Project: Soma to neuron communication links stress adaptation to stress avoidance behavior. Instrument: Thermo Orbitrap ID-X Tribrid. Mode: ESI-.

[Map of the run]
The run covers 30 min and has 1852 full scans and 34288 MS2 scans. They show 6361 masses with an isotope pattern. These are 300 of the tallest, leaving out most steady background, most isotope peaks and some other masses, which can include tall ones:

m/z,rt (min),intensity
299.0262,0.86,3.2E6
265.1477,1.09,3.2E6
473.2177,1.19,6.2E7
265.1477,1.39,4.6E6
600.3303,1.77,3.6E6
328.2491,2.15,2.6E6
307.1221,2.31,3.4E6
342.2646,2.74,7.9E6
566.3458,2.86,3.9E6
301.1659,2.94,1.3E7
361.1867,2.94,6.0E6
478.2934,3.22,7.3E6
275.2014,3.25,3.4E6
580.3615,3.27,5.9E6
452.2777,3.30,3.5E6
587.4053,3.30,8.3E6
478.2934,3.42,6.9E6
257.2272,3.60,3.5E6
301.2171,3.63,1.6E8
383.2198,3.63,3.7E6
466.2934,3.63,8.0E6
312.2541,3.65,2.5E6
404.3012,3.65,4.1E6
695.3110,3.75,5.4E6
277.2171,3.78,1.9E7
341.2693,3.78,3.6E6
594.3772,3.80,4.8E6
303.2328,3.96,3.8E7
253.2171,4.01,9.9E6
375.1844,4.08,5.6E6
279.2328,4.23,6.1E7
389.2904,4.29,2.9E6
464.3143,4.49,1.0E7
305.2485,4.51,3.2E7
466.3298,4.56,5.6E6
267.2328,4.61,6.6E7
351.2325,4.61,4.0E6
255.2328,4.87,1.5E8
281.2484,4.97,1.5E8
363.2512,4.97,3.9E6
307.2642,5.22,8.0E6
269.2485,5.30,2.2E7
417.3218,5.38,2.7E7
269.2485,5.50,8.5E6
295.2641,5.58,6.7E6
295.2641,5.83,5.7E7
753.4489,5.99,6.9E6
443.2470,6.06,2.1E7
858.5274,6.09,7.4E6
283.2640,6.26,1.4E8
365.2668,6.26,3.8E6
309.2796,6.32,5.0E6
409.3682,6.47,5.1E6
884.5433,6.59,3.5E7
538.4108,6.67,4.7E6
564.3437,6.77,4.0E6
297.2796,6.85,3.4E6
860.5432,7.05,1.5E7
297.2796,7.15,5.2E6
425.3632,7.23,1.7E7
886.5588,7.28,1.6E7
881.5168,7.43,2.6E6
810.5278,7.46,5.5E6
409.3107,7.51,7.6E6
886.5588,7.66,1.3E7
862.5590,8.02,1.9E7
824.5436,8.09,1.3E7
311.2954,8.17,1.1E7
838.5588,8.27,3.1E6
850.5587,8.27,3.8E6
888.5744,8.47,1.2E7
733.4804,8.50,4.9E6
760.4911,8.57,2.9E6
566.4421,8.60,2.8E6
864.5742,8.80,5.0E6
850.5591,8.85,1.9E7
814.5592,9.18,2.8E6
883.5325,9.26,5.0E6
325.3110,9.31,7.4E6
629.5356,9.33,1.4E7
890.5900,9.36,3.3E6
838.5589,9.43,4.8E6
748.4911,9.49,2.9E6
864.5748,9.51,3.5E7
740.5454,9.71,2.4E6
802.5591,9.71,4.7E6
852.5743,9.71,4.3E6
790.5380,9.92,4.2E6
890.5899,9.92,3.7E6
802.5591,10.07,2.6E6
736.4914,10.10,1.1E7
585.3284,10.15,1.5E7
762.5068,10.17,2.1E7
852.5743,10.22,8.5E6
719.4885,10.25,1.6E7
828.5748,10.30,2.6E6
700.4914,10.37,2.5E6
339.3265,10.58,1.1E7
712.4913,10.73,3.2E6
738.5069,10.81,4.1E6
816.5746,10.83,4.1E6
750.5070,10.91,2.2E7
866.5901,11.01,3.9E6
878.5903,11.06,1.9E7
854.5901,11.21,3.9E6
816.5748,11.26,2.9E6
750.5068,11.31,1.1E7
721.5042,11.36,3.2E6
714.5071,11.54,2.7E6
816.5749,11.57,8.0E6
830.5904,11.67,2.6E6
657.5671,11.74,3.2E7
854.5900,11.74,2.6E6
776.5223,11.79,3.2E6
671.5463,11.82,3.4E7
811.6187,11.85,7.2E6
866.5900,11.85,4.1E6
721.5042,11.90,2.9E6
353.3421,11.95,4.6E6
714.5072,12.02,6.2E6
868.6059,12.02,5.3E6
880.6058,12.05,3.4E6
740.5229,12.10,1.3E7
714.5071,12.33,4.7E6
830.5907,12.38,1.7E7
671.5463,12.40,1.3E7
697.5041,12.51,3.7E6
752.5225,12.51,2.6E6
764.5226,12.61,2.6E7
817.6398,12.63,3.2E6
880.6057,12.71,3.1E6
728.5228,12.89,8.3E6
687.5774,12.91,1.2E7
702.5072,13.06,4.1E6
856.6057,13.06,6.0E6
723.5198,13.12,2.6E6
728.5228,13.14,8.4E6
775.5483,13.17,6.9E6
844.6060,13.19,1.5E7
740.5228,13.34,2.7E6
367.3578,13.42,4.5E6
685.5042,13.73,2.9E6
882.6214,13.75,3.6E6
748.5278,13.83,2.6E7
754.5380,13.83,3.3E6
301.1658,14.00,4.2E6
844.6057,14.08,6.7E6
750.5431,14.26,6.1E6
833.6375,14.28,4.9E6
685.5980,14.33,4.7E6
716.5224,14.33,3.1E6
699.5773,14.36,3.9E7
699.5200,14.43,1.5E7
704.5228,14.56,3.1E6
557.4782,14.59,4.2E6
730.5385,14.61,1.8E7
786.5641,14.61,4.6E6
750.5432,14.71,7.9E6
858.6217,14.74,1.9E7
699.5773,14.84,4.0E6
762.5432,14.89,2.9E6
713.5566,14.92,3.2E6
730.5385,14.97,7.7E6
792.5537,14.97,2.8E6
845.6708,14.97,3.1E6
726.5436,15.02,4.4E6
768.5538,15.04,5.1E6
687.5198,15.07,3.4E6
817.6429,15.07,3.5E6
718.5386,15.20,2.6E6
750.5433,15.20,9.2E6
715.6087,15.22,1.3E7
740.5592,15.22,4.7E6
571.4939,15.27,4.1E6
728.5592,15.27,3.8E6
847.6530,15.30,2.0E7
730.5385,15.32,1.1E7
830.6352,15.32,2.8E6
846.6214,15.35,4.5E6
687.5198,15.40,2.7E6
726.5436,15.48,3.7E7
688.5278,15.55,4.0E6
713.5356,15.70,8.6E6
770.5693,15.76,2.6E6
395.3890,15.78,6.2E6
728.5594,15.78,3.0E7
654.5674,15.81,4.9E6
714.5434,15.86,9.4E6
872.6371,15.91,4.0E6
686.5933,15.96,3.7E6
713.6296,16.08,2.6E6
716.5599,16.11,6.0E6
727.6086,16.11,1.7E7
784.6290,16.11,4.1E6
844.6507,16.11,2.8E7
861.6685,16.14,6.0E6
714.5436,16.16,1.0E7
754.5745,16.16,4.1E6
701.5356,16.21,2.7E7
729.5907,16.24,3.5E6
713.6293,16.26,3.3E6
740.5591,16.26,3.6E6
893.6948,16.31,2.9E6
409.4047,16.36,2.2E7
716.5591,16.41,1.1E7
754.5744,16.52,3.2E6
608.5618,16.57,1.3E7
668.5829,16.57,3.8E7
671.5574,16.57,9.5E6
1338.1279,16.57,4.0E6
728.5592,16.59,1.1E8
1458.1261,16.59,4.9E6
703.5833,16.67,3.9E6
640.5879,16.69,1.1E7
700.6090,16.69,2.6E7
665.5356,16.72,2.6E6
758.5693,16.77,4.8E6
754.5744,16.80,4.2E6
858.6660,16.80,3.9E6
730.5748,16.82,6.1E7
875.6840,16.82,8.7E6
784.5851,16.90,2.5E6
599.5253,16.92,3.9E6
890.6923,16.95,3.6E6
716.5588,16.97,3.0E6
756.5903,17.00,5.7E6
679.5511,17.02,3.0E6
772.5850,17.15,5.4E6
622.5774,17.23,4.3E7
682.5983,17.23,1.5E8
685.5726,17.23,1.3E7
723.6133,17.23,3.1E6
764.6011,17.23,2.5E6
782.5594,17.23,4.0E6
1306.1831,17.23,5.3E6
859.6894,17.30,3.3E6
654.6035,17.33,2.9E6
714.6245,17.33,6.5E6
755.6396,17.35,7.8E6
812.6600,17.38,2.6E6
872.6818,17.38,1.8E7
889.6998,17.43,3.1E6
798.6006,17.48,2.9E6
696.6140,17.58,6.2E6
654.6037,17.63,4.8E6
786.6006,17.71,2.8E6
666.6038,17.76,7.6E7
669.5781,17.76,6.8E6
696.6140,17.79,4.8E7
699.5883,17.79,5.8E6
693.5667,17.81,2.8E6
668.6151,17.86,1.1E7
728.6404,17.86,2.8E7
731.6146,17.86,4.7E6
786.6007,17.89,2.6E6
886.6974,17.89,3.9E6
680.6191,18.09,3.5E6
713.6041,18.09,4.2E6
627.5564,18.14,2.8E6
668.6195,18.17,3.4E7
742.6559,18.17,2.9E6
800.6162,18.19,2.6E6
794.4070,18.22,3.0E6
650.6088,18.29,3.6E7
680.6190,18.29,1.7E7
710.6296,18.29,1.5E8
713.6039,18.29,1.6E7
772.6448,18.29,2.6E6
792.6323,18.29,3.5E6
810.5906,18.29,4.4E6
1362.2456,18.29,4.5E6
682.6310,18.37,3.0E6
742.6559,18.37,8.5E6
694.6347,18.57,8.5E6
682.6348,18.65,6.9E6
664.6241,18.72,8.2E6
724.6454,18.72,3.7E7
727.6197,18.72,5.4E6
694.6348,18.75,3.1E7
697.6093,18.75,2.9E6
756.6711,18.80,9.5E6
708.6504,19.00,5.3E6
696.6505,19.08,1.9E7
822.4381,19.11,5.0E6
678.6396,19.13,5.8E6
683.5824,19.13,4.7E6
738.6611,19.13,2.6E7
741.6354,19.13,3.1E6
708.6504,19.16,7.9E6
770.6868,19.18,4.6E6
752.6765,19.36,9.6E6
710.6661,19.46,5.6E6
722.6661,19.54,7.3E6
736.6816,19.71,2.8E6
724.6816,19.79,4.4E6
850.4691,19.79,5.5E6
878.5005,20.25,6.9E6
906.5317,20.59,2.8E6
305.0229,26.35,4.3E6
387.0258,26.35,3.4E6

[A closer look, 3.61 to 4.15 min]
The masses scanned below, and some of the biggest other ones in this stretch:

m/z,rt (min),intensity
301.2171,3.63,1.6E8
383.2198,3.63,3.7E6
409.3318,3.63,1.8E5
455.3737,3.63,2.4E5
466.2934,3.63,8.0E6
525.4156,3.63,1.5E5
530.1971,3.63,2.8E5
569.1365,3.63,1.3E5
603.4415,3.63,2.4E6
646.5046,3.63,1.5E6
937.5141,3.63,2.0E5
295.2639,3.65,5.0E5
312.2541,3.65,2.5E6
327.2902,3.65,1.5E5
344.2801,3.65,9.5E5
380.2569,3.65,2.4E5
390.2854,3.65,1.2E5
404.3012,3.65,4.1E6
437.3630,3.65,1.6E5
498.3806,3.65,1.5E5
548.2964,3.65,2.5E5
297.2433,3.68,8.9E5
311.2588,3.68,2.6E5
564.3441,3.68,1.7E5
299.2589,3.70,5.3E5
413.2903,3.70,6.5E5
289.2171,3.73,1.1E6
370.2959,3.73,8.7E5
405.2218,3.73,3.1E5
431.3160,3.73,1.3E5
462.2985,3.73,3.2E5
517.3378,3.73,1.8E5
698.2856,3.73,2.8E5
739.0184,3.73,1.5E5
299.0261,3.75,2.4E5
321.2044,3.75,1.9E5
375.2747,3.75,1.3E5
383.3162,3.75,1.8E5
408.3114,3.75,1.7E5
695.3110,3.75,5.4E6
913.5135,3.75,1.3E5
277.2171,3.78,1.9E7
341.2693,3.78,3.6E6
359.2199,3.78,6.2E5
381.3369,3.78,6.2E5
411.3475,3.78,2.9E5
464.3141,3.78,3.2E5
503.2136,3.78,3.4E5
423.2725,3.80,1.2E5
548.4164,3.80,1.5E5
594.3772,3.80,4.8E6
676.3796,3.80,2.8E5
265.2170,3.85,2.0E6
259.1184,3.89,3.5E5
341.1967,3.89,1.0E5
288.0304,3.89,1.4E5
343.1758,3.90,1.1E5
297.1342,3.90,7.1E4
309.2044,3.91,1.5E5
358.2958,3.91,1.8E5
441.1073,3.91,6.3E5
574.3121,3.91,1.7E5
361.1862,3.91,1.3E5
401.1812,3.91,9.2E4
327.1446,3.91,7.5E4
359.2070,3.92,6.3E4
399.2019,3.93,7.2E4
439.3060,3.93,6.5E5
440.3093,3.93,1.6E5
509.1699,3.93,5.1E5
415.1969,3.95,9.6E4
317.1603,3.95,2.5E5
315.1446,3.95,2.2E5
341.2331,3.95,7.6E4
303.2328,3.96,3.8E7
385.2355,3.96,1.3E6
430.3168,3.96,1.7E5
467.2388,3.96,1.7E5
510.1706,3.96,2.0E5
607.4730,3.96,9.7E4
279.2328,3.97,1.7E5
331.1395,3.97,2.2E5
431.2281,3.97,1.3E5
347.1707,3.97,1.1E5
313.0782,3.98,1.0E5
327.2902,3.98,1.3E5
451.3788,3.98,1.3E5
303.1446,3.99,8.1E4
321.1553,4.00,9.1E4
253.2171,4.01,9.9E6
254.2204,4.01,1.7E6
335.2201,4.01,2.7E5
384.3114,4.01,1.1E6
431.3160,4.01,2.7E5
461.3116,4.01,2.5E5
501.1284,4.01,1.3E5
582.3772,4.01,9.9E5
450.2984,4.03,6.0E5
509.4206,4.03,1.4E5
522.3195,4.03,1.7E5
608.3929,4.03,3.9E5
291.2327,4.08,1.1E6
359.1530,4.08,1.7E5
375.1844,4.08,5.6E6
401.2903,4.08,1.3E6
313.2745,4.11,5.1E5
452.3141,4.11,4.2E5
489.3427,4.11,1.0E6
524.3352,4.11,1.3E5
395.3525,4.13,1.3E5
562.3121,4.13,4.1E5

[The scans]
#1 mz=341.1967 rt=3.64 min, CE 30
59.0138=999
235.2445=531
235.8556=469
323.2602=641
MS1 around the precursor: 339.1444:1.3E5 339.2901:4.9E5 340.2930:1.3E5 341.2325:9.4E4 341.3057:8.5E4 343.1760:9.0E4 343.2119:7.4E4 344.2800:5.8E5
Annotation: Best ion formula, uncertain: C18H29O6-.

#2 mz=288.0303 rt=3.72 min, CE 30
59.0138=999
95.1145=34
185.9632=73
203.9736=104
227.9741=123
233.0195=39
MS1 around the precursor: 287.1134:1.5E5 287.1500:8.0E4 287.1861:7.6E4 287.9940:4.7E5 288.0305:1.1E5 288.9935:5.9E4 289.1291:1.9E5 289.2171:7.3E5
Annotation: Tentative formulas, best first: C11H12Cl2N3O2- 0.11. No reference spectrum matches. The spectrum may be mixed.

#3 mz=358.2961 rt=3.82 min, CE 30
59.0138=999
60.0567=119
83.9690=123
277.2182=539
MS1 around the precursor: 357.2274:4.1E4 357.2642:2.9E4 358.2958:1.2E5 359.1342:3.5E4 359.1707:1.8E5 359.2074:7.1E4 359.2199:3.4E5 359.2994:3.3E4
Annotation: Composition C20H40NO4-; not identified further. Confidence 0.90.
Peaks: 59.0138 = C2H3O2-; 277.2182 = C18H29O2-

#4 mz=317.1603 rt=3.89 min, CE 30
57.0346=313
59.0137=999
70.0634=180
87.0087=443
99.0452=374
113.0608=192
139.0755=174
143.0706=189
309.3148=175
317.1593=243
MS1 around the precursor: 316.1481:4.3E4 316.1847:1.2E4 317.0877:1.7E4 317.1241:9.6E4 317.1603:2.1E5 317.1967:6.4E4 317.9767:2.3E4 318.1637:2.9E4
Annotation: Composition C15H25O7-; not identified further. Confidence 0.92.
Peaks: 57.0346 = C3H5O-; 59.0137 = C2H3O2-; 87.0087 = C3H3O3-; 99.0452 = C5H7O2-; 113.0608 = C6H9O2-; 139.0755 = C8H11O2-; 143.0706 = C7H11O3-; 317.1593 = C15H25O7- (precursor)

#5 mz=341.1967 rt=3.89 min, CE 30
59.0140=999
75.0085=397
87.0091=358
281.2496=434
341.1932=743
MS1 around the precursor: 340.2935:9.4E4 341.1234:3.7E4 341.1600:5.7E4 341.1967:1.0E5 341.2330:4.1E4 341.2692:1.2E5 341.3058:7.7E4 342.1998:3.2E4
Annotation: Composition C18H29O6-; not identified further. Confidence 0.90.
Peaks: 59.0140 = C2H3O2-; 75.0085 = C2H3O3-; 87.0091 = C3H3O3-; 341.1932 = C18H29O6- (precursor)

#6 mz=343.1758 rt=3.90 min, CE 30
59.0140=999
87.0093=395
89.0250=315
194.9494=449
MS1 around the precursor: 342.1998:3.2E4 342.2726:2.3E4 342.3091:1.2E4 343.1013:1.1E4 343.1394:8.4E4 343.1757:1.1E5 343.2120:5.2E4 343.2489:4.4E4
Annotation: Composition C17H27O7-; not identified further. Confidence 0.97.
Peaks: 59.0140 = C2H3O2-; 87.0093 = C3H3O3-; 89.0250 = C3H5O3-

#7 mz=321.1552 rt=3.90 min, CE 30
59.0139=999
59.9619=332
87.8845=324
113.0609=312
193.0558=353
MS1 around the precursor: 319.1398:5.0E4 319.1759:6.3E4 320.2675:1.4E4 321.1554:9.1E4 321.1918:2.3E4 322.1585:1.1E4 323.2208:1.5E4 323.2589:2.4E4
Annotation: Best ion formula, uncertain: C14H25O8-. Confidence 0.63.
Peaks: 59.0139 = C2H3O2-; 113.0609 = C6H9O2-

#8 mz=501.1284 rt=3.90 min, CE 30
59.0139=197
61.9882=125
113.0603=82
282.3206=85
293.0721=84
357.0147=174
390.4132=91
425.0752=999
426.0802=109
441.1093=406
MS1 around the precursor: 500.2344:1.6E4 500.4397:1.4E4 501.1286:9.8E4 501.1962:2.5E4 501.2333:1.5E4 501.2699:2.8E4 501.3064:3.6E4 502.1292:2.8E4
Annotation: Formula: undetermined. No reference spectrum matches. The spectrum may be mixed.

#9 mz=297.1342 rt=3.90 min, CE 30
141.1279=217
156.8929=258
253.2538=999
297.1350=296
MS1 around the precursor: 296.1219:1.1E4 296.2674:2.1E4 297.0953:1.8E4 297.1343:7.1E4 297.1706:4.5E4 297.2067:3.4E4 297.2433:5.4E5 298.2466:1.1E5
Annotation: Best ion formula, uncertain: C15H21O6-. This scan alone may not settle the call. The spectrum may be mixed.

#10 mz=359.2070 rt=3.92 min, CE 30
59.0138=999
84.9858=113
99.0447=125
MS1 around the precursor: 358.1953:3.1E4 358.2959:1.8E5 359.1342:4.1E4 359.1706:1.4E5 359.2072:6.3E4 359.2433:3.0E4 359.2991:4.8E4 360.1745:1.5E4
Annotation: Composition C18H31O7-; not identified further. Confidence 0.90.
Peaks: 59.0138 = C2H3O2-; 99.0447 = C5H7O2-

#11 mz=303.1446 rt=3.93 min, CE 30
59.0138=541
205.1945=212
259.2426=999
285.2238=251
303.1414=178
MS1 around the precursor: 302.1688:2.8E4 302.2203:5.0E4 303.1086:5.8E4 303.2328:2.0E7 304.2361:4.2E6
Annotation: Composition C14H23O7-; not identified further. This scan alone may not settle the call. The spectrum may be mixed.

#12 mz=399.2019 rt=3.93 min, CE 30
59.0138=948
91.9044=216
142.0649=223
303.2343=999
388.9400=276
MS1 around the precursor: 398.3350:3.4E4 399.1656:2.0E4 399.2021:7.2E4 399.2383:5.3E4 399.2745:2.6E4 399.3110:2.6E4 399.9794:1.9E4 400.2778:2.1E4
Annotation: Composition C20H31O8-; not identified further. This ion alone may not settle the call. Much of the strong signal is not assigned to this ion. The spectrum may be mixed.

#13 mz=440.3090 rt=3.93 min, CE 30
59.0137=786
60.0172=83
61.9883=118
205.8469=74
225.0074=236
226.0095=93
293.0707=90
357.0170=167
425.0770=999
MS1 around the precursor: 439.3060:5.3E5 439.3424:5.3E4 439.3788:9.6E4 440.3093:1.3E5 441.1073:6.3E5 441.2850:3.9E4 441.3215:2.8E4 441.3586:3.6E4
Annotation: Best ion formula, uncertain: C25H43O6-. The selected precursor is its M+1 isotope peak. The spectrum may be mixed.

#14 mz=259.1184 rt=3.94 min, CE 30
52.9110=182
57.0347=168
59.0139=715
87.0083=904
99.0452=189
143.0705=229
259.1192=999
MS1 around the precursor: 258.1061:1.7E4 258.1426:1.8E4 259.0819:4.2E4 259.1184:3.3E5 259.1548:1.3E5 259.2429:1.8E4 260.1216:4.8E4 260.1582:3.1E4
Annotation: Composition C12H19O6-; not identified further. Confidence 1.00.
Peaks: 57.0347 = C3H5O-; 59.0139 = C2H3O2-; 87.0083 = C3H3O3-; 99.0452 = C5H7O2-; 143.0705 = C7H11O3-; 259.1192 = C12H19O6- (precursor)

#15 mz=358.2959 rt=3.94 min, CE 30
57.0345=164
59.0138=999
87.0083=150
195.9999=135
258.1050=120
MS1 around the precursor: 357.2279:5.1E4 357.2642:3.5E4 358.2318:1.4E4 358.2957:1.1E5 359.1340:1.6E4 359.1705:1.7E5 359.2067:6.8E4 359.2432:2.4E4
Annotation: Composition C20H40NO4-; not identified further. Confidence 0.97.
Peaks: 57.0345 = C3H5O-; 59.0138 = C2H3O2-; 87.0083 = C3H3O3-

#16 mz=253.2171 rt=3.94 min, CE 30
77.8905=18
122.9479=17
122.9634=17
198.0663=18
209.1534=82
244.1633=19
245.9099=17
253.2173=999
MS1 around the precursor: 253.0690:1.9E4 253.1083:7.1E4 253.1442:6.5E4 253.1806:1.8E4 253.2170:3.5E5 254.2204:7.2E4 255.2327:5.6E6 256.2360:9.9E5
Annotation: Best ion formula, uncertain: C16H29O2-.

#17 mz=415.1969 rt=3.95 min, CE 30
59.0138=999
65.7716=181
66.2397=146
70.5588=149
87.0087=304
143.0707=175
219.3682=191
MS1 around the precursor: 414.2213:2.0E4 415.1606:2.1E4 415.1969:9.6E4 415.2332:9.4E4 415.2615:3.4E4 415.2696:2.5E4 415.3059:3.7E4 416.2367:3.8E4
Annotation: Best ion formula, uncertain: C20H31O9-. Confidence 0.71. The spectrum may be mixed.
Peaks: 59.0138 = C2H3O2-; 87.0087 = C3H3O3-; 143.0707 = C7H11O3-

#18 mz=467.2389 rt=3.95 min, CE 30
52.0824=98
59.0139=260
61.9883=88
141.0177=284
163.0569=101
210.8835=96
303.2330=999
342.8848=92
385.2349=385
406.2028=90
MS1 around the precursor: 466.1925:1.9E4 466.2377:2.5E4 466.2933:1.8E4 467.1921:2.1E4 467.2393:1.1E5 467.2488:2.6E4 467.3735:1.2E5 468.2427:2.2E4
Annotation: Tentative formulas, best first: C23H35N2O8- 0.51. If right, neutral C23H36N2O8, [M-H]-. Under C23H35N2O8-: assigned product ions: 385.2349 C19H33N2O6-, 303.2330 C20H31O2-, 59.0139 C2H3O2-. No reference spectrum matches. The spectrum may be mixed.

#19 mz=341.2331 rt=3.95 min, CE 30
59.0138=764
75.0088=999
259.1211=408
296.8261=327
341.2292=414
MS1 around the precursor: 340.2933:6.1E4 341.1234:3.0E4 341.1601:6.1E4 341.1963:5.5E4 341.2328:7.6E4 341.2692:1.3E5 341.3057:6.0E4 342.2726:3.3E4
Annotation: Best ion formula, uncertain: C19H33O5-. Confidence 0.89. The spectrum may be mixed.
Peaks: 59.0138 = C2H3O2-; 75.0088 = C2H3O3-; 341.2292 = C19H33O5- (precursor)

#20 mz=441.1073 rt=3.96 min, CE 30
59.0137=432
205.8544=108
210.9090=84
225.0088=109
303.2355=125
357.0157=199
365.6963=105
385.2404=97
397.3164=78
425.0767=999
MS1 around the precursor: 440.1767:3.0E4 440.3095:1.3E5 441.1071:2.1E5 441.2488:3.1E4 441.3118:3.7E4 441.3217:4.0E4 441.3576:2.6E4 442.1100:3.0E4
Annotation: Tentative formulas, best first: C17H21N4O8S- 0.13. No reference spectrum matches. The spectrum may be mixed.

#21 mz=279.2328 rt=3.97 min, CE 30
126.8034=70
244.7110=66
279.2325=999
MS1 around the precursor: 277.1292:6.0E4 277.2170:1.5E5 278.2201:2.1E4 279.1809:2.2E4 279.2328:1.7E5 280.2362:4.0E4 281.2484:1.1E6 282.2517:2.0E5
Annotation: Best ion formula, uncertain: C18H31O2-. This scan alone may not settle the call.

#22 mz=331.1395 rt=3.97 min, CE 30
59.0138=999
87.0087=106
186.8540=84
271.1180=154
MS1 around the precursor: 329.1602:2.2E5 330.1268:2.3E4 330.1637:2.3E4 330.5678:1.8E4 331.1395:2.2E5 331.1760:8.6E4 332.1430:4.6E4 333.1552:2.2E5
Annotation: Composition C15H23O8-; not identified further. Confidence 0.99.
Peaks: 59.0138 = C2H3O2-; 87.0087 = C3H3O3-; 271.1180 = C13H19O6-

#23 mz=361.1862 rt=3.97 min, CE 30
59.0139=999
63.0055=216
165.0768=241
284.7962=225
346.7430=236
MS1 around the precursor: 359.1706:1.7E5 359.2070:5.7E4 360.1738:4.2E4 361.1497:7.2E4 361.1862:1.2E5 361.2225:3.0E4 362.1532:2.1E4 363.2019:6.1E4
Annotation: Composition C17H29O8-; not identified further. Confidence 0.93.
Peaks: 59.0139 = C2H3O2-; 165.0768 = C6H13O5-

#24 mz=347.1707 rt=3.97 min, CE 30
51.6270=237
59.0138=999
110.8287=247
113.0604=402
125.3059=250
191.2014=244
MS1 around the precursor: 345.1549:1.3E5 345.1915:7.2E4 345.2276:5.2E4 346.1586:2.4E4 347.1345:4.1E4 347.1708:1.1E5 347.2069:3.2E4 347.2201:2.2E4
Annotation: Composition C16H27O8-; not identified further. Confidence 0.98.
Peaks: 59.0138 = C2H3O2-; 113.0604 = C6H9O2-

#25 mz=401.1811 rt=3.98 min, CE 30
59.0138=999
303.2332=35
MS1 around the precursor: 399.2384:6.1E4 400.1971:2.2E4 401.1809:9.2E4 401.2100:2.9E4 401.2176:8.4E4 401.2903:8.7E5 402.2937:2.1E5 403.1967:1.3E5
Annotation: Best ion formula, uncertain: C19H29O9-. Confidence 0.84. The spectrum may be mixed.
Peaks: 59.0138 = C2H3O2-

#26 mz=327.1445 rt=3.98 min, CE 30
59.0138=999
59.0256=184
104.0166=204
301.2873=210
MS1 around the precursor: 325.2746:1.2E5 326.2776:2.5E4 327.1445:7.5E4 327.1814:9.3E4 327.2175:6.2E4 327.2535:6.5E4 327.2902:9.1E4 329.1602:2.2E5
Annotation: Best ion formula, uncertain: C16H23O7-. Confidence 0.85. The spectrum may be mixed.
Peaks: 59.0138 = C2H3O2-

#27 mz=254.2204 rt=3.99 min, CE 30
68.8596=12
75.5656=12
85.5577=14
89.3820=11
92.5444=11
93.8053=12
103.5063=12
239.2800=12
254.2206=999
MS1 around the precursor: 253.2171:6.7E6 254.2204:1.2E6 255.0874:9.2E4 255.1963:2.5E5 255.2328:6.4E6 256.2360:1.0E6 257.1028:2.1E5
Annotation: Best ion formula, uncertain: C16H29O2-. The selected precursor is its M+1 isotope peak.

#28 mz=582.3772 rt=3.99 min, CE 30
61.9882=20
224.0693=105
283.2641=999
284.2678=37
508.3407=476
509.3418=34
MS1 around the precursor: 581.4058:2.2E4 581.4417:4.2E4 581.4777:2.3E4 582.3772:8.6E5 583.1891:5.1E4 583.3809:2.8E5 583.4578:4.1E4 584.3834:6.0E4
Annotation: LPC 18:0, C26H54NO7P, [M+CH3COO]- (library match). (lysophosphatidylcholine).
Peaks: 224.0693 = C7H15NO5P-; 283.2641 = C18H35O2-; 508.3407 = C25H51NO7P-

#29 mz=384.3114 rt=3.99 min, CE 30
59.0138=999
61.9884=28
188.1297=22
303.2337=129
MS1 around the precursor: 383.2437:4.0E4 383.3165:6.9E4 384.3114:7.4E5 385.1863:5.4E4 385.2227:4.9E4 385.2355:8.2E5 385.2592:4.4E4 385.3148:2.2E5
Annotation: Best ion formula, uncertain: C22H42NO4-. Confidence 0.90.
Peaks: 59.0138 = C2H3O2-; 303.2337 = C20H31O2-

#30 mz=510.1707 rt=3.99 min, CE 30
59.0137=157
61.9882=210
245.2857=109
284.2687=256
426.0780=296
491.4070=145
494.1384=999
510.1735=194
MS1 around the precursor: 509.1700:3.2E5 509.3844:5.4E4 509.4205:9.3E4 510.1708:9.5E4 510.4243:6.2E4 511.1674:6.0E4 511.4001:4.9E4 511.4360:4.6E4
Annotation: Tentative formulas, best first: C34H24NO4- 0.72. Under C34H24NO4-: fragment formulas: 494.1384 C33H20NO4-, 59.0137 C2H3O2-. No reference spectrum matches. The spectrum may be mixed.

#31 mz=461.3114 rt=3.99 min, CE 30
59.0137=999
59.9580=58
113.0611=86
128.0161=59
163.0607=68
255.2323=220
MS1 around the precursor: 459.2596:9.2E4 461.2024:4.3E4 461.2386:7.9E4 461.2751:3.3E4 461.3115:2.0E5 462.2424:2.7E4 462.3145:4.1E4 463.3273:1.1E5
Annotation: Best ion formula, uncertain: C24H45O8-. This scan alone may not settle the call. Confidence 0.85.
Peaks: 59.0137 = C2H3O2-; 113.0611 = C6H9O2-; 163.0607 = C6H11O5-; 255.2323 = C16H31O2-

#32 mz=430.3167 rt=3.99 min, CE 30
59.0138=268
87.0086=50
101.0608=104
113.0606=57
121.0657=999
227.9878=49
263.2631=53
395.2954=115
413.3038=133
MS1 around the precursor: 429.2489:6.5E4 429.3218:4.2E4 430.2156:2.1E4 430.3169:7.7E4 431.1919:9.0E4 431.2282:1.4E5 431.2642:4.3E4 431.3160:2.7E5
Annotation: Formula: undetermined. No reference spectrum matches.

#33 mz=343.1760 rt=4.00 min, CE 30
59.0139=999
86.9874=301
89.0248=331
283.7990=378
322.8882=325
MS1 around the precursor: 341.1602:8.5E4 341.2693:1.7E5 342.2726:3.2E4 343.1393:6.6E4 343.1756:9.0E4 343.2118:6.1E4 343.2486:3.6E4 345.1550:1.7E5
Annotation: Composition C17H27O7-; not identified further. Confidence 0.96.
Peaks: 59.0139 = C2H3O2-; 89.0248 = C3H5O3-

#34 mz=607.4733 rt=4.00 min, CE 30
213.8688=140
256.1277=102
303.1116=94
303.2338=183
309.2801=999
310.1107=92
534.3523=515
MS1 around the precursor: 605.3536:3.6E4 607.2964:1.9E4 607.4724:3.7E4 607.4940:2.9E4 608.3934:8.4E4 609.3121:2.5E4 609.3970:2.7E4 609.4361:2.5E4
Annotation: Best ion formula, uncertain: C40H63O4-. This scan alone may not settle the call. Confidence 0.87. The spectrum may be mixed.
Peaks: 303.2338 = C20H31O2-; 309.2801 = C20H37O2-

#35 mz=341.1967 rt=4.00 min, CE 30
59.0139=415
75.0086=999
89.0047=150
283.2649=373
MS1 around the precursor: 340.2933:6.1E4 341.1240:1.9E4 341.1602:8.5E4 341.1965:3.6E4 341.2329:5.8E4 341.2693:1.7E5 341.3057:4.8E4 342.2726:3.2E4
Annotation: Best ion formula, uncertain: C18H29O6-. This scan alone may not settle the call. Confidence 0.89. The spectrum may be mixed.
Peaks: 59.0139 = C2H3O2-; 75.0086 = C2H3O3-

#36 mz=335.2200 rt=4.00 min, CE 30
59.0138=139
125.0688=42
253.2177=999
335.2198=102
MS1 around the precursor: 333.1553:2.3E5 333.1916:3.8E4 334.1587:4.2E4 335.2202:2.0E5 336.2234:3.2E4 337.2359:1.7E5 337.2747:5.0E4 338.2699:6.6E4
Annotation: Composition C18H32NaO4-; not identified further. This ion alone may not settle the call. Confidence 0.93.
Peaks: 59.0138 = C2H3O2-; 253.2177 = C16H29O2-; 335.2198 = C18H32NaO4- (precursor)

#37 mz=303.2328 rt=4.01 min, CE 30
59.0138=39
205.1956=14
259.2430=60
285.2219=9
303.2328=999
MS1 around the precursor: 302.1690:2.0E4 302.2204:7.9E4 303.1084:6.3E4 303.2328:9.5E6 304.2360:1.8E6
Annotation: Ion C20H31O2-, likely [M-H]- of C20H32O2; structure open. Confidence 0.97. Class: Fatty Acyls.
Peaks: 59.0138 = C2H3O2-; 205.1956 = C15H25-; 259.2430 = C19H31-; 285.2219 = C20H29O-; 303.2328 = C20H31O2- (precursor)

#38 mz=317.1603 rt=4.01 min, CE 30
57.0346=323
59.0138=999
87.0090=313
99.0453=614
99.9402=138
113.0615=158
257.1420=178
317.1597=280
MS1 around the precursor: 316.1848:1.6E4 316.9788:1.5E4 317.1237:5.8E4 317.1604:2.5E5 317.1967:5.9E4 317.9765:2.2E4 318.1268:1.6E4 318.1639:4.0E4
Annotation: Composition C15H25O7-; not identified further. Confidence 0.92.
Peaks: 57.0346 = C3H5O-; 59.0138 = C2H3O2-; 87.0090 = C3H3O3-; 99.0453 = C5H7O2-; 113.0615 = C6H9O2-; 317.1597 = C15H25O7- (precursor)

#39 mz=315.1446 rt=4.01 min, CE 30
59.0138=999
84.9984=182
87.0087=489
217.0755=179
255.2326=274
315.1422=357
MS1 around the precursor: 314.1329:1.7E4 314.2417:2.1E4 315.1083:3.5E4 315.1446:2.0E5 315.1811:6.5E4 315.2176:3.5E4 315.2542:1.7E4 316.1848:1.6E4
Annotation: Composition C15H23O7-; not identified further. This ion alone may not settle the call. Confidence 0.95.
Peaks: 59.0138 = C2H3O2-; 87.0087 = C3H3O3-; 315.1422 = C15H23O7- (precursor)

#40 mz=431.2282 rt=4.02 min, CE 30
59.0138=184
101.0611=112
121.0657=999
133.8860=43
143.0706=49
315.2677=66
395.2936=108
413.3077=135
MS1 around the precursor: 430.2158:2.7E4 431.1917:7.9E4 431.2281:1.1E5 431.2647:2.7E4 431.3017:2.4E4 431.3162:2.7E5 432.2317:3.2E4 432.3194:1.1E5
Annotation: Composition C21H35O9-; not identified further. This scan alone may not settle the call. Confidence 0.92. The spectrum may be mixed.
Peaks: 59.0138 = C2H3O2-; 101.0611 = C5H9O2-; 121.0657 = C8H9O-; 143.0706 = C7H11O3-

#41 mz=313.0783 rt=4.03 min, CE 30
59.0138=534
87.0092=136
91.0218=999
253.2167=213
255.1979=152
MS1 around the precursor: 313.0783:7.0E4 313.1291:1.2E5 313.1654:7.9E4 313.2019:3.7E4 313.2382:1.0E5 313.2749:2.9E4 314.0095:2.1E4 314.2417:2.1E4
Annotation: Tentative formulas, best first: C11H21O6S2- 0.56. If right, neutral C11H22O6S2, [M-H]-. Under C11H21O6S2-: assigned ions: 91.0218 C3H7OS-, 87.0092 C3H3O3-, 59.0138 C2H3O2-. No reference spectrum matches. The spectrum may be mixed.

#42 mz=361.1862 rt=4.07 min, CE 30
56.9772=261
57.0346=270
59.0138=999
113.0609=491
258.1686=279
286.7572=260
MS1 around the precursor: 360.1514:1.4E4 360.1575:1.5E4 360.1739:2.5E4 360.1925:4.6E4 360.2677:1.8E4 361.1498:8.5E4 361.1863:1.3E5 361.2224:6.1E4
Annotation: Composition C17H29O8-; not identified further. Confidence 0.99.
Peaks: 57.0346 = C3H5O-; 59.0138 = C2H3O2-; 113.0609 = C6H9O2-

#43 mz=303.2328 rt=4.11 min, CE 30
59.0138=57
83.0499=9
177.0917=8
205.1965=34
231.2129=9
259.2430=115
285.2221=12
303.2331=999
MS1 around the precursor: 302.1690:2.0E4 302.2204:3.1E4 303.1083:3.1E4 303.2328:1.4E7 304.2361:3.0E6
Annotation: Lipid FA 20:4 (C20H32O2, [M-H]-), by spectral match. Compound class: fatty acid.
Peaks: 59.0138 = C2H3O2-; 83.0499 = C5H7O-; 177.0917 = C11H13O2-; 205.1965 = C15H25-; 259.2430 = C19H31-; 285.2221 = C20H29O-; 303.2331 = C20H31O2- (precursor)

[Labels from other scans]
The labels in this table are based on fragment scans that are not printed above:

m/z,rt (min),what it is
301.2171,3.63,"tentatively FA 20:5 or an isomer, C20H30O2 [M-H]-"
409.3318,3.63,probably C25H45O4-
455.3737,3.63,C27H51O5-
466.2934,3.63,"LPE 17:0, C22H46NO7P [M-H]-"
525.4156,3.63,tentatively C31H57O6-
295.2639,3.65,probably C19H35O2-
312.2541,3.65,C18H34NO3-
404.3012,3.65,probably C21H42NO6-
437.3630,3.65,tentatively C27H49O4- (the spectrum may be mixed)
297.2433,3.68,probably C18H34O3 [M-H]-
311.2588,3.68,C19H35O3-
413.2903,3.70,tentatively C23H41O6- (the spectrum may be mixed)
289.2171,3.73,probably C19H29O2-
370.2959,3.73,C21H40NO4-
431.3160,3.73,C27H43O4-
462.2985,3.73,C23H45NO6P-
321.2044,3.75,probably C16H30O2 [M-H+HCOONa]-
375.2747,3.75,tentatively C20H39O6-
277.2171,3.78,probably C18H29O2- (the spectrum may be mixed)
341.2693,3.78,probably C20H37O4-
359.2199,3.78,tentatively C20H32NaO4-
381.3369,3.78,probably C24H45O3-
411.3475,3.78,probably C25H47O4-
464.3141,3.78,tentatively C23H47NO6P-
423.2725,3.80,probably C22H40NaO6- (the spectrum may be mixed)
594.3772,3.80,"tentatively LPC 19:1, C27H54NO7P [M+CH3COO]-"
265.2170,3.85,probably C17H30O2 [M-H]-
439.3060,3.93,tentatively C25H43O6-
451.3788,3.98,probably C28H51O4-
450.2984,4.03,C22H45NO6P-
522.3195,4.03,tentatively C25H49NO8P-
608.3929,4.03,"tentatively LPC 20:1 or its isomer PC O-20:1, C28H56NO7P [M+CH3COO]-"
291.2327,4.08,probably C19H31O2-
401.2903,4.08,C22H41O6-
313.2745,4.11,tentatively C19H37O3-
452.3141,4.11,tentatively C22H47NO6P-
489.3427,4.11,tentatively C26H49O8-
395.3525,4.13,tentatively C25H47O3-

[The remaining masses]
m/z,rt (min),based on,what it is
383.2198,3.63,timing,probably [M-H+CH3COONa]- of the molecule that gives 301.2171 (tentatively FA 20:5 or an isomer)
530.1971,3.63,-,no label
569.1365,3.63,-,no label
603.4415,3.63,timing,probably [2M-H]- of the molecule that gives 301.2171 (tentatively FA 20:5 or an isomer)
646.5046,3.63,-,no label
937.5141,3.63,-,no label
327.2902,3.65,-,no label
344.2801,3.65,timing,probably [M-H]- of the molecule that gives 404.3012 (C19H39NO4)
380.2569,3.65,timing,probably [M+Cl]- of the molecule that gives 404.3012 (C19H39NO4)
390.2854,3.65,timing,probably [M+HCOO]- of the molecule that gives 404.3012 (C19H39NO4)
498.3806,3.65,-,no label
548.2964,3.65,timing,probably [M-H+CH3COONa]- of the molecule that gives 466.2934 (LPE 17:0)
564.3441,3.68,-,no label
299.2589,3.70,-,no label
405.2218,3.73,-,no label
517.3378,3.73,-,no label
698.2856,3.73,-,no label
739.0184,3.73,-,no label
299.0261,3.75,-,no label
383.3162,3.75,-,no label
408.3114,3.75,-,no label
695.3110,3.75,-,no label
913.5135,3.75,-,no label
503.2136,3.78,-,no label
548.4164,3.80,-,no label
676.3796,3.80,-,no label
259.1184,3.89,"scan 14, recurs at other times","C12H19O6- (perhaps background, or a peak's tail)"
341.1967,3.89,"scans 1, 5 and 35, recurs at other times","tentatively C18H29O6- (perhaps background, or a peak's tail)"
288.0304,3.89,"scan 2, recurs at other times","no label (perhaps background, or a peak's tail)"
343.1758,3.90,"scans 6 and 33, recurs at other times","C17H27O7- (perhaps background, or a peak's tail)"
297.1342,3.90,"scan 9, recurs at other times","tentatively C15H21O6- (the spectrum may be mixed) (perhaps background, or a peak's tail)"
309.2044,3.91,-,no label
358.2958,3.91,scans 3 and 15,C20H40NO4-
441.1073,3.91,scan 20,no label
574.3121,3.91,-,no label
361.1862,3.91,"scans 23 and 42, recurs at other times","C17H29O8- (perhaps background, or a peak's tail)"
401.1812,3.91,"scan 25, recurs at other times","tentatively C19H29O9- (the spectrum may be mixed) (perhaps background, or a peak's tail)"
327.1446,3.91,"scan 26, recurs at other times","tentatively C16H23O7- (the spectrum may be mixed) (perhaps background, or a peak's tail)"
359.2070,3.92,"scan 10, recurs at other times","C18H31O7- (perhaps background, or a peak's tail)"
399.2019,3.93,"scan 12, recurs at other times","probably C20H31O8- (the spectrum may be mixed) (perhaps background, or a peak's tail)"
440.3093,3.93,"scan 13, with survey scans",probably an isotope peak of 439.3060
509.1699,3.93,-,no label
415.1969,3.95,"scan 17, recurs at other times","tentatively C20H31O9- (the spectrum may be mixed) (perhaps background, or a peak's tail)"
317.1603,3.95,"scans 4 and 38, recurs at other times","C15H25O7- (perhaps background, or a peak's tail)"
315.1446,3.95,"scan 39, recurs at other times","probably C15H23O7- (perhaps background, or a peak's tail)"
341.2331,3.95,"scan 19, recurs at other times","tentatively C19H33O5- (the spectrum may be mixed) (perhaps background, or a peak's tail)"
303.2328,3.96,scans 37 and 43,"putatively FA 20:4, C20H32O2 [M-H]-"
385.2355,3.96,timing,probably [M-H+CH3COONa]- of the molecule that gives 303.2328 (putatively FA 20:4)
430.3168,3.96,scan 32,no label
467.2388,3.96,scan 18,no label
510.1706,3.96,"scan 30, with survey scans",probably an isotope peak of 509.1699
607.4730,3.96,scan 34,tentatively C40H63O4- (the spectrum may be mixed)
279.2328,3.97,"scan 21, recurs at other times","tentatively C18H31O2- (perhaps background, or a peak's tail)"
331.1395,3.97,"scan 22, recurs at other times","C15H23O8- (perhaps background, or a peak's tail)"
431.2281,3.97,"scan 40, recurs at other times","probably C21H35O9- (the spectrum may be mixed) (perhaps background, or a peak's tail)"
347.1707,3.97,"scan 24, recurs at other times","C16H27O8- (perhaps background, or a peak's tail)"
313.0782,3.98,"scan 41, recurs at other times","no label (perhaps background, or a peak's tail)"
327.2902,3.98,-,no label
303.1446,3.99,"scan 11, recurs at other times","probably C14H23O7- (the spectrum may be mixed) (perhaps background, or a peak's tail)"
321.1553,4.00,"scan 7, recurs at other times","tentatively C14H25O8- (perhaps background, or a peak's tail)"
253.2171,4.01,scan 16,tentatively C16H29O2-
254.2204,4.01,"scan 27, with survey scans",probably an isotope peak of 253.2171
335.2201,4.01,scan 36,probably C18H32NaO4-
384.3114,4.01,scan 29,tentatively C22H42NO4-
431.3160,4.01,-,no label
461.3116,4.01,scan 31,tentatively C24H45O8-
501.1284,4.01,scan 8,no label
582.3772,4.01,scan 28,"putatively LPC 18:0, C26H54NO7P [M+CH3COO]-"
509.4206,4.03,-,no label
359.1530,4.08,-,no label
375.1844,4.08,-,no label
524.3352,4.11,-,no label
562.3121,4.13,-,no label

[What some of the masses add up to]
- At 3.63 min, 2 masses probably come from one molecule, LPE 17:0 (C22H46NO7P): 466.2934 [M-H]- and 548.2964 [M-H+CH3COONa]-.
- At 3.63 min, 3 masses probably come from one molecule, tentatively FA 20:5 or an isomer (C20H30O2): 301.2171 [M-H]-, 383.2198 [M-H+CH3COONa]- and 603.4415 [2M-H]-.
- At 3.65 min, 4 masses probably come from one molecule, C19H39NO4: 404.3012 [M+CH3COO]-, 344.2801 [M-H]-, 390.2854 [M+HCOO]- and 380.2569 [M+Cl]-.
- At 3.96 min, 2 masses probably come from one molecule, putatively FA 20:4 (C20H32O2): 303.2328 [M-H]- and 385.2355 [M-H+CH3COONa]-.